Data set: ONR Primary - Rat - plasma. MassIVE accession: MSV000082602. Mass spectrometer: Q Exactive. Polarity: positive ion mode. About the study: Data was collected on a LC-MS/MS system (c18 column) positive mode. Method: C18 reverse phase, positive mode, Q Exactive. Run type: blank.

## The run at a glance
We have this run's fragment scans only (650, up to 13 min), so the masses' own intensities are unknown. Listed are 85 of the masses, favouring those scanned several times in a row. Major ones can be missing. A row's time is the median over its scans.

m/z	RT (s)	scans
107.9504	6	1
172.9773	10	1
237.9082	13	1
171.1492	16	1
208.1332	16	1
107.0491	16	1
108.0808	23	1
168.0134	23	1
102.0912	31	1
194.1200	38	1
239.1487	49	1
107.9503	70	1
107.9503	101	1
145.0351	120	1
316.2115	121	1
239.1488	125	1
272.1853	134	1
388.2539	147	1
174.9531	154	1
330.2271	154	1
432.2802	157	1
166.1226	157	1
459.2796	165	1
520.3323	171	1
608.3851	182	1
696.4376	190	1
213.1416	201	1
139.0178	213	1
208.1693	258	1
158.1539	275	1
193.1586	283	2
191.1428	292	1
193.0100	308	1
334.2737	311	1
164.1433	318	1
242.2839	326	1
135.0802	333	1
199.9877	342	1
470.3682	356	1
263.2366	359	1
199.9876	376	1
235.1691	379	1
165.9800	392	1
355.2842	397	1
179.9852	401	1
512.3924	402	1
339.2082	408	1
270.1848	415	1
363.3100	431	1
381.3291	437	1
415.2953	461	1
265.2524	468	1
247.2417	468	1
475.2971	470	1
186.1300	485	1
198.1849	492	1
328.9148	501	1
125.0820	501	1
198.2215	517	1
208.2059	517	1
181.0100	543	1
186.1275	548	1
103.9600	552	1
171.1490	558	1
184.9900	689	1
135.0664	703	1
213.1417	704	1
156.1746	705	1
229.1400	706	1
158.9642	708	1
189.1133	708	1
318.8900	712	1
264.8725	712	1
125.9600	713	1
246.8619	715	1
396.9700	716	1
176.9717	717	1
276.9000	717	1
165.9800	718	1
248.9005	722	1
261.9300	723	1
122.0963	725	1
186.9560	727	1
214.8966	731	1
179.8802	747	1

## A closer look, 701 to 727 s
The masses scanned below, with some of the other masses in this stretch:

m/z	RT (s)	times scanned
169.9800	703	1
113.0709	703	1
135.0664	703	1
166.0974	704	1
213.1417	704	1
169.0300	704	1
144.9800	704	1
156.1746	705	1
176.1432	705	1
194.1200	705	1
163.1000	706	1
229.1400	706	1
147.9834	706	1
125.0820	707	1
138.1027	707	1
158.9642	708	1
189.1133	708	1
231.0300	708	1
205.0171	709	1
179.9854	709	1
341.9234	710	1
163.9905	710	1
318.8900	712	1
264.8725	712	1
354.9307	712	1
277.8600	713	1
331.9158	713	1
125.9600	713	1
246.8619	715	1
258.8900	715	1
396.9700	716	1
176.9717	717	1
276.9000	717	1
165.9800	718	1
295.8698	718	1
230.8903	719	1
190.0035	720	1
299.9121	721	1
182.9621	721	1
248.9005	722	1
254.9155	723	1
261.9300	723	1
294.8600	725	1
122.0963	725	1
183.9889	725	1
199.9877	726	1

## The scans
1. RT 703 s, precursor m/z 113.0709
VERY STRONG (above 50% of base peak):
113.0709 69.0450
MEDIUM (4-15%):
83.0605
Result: C5H9N2O+; most likely C5H8N2O as [M+H]+. No structure assigned. Estimated probability 0.95.
Peak assignments:
  69.0450: C3H5N2+ (C2H4O lost)
  83.0605: C4H7N2+ (CH2O lost)
  113.0709: precursor
Candidates for C5H8N2O [M+H]+, with the chance of each:
  OCCn1ccnc1, p=0.19
  other, p=0.81

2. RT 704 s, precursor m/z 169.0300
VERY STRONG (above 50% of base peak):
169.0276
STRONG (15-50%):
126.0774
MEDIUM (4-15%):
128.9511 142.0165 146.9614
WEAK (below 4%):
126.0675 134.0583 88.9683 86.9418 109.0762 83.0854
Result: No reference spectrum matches. No formula scored well.

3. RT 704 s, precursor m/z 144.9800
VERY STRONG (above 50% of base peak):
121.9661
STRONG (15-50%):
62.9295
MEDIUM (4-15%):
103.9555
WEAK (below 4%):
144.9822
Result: Reads as inorganic or metal-containing ion. A better scan would help confirm this. Estimated probability 0.78.

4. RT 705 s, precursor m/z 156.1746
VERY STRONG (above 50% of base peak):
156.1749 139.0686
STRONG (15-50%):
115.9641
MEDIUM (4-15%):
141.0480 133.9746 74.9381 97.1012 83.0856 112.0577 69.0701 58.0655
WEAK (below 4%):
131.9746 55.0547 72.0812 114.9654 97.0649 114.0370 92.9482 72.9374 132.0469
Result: Best ion formula, uncertain: C10H22N+.

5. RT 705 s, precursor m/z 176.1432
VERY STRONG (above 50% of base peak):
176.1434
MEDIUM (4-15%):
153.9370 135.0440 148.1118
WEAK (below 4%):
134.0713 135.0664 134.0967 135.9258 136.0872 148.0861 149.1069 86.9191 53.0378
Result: Best ion formula, uncertain: C12H18N+. A better scan would help confirm this.

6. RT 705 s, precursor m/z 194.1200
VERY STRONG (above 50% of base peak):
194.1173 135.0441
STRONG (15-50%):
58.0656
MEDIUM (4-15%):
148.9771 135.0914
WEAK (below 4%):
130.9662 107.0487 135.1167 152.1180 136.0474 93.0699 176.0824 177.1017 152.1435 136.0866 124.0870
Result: C11H16NO2+; most likely C11H15NO2 as [M+H]+. No structure assigned. Estimated probability 0.85.
Peak assignments:
  58.0656: C3H8N+
  107.0487: C7H7O+ (C4H9NO lost)
  135.0441: C8H7O2+ (C3H9N lost)
  135.1167: C10H15+ (CHNO2 lost)
  194.1173: precursor
Candidates for C11H15NO2 [M+H]+, with the chance of each:
  Butyl 4-aminobenzoate, CCCCOC(=O)c1ccc(N)cc1, p=0.35
  pentyl pyridine-4-carboxylate, CCCCCOC(=O)c1ccncc1, p=0.04
  other, p=0.61

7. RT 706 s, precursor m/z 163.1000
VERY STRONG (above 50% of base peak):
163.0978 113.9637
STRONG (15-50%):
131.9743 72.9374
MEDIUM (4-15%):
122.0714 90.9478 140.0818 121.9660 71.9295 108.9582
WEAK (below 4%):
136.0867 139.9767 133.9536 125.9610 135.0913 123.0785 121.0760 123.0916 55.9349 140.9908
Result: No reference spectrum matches. No formula scored well.

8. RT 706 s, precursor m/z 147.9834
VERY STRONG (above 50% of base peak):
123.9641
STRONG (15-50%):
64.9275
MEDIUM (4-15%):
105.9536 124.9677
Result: Reads as inorganic or metal-containing ion. Estimated probability 0.80.

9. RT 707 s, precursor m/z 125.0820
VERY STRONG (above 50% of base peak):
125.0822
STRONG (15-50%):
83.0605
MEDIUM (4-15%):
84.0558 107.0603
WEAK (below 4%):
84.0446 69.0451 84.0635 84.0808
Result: The ion is C5H9N4+. Estimated probability 1.00.
Peak assignments:
  69.0451: C3H5N2+ (C2H4N2 lost)
  83.0605: C4H7N2+ (CH2N2 lost)
  84.0558: C3H6N3+ (C2H3N lost)
  125.0822: precursor

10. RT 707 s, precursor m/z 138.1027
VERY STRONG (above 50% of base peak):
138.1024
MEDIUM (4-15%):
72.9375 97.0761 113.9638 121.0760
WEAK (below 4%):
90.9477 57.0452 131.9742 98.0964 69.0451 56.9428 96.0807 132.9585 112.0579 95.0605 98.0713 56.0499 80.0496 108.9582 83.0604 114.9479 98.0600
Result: The ion is C7H12N3+.

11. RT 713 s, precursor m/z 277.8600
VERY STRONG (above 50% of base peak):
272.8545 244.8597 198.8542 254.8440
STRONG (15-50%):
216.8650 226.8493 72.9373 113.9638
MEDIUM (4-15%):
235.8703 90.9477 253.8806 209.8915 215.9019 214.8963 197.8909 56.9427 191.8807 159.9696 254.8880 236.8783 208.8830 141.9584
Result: Reads as inorganic or metal-containing ion. Estimated probability 0.80.

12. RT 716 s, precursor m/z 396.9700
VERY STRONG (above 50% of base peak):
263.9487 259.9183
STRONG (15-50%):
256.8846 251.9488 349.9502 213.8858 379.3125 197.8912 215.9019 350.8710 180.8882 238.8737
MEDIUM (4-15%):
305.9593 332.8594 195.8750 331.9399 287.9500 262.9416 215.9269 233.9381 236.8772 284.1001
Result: Reads as inorganic or metal-containing ion. Estimated probability 0.80.

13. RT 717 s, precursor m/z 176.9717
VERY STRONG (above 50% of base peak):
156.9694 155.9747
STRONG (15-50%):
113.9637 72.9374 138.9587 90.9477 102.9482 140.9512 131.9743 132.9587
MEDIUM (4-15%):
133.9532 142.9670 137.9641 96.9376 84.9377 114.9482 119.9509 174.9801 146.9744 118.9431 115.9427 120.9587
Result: Reads as inorganic or metal-containing ion. Estimated probability 0.80.

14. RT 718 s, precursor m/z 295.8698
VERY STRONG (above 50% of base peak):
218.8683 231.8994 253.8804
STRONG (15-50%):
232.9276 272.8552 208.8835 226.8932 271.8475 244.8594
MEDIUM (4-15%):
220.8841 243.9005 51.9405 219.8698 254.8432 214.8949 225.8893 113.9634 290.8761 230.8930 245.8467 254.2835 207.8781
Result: Reads as inorganic or metal-containing ion. Estimated probability 0.80.

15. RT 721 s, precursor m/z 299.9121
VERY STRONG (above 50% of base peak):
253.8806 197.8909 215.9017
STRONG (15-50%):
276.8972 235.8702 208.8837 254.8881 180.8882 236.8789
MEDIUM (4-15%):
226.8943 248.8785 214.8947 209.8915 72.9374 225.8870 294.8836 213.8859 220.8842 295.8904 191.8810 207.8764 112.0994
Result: Reads as inorganic or metal-containing ion. Estimated probability 0.80.

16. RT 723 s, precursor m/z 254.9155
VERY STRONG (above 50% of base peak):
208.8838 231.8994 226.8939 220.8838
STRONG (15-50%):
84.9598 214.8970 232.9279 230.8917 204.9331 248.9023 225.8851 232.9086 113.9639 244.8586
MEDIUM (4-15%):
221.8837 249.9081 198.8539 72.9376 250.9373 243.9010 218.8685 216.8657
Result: Reads as inorganic or metal-containing ion. Estimated probability 0.80.

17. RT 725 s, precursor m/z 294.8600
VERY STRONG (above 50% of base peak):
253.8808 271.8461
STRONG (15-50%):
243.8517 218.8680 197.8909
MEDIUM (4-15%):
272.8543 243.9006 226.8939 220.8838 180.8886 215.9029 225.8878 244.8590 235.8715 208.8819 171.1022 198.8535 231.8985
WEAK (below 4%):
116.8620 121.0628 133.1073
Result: Reads as inorganic or metal-containing ion. Estimated probability 0.80.

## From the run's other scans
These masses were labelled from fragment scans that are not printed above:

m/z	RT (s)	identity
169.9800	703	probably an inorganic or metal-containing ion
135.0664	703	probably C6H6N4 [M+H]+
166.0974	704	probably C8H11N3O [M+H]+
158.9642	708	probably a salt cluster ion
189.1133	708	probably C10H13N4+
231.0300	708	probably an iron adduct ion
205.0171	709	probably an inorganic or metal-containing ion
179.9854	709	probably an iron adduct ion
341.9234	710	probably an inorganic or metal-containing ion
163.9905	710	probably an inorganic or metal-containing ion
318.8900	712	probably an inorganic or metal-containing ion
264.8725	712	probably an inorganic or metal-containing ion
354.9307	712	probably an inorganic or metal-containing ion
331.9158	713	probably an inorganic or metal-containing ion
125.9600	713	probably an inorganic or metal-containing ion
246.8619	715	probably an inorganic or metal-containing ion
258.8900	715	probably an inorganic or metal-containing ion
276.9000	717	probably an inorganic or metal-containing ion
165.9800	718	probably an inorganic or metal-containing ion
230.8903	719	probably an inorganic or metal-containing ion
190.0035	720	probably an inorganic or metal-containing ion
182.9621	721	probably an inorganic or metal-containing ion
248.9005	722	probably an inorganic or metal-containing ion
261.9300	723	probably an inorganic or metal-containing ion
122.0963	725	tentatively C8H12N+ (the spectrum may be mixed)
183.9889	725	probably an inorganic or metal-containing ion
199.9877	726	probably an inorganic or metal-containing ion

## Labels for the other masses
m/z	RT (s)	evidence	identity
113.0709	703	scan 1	probably C5H8N2O [M+H]+
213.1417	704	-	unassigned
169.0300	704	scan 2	unassigned
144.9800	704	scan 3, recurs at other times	probably an inorganic or metal-containing ion (perhaps background, or a peak's tail)
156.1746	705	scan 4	tentatively C10H22N+
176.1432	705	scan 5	tentatively C12H18N+
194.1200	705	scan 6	probably C11H15NO2 [M+H]+
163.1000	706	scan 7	unassigned
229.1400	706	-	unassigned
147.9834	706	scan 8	probably an inorganic or metal-containing ion
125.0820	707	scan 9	C5H9N4+
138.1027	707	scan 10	probably C7H12N3+
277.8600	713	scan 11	probably an inorganic or metal-containing ion
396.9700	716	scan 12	probably an inorganic or metal-containing ion
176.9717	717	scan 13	probably an inorganic or metal-containing ion
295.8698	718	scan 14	probably an inorganic or metal-containing ion
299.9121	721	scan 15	probably an inorganic or metal-containing ion
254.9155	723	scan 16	probably an inorganic or metal-containing ion
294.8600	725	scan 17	probably an inorganic or metal-containing ion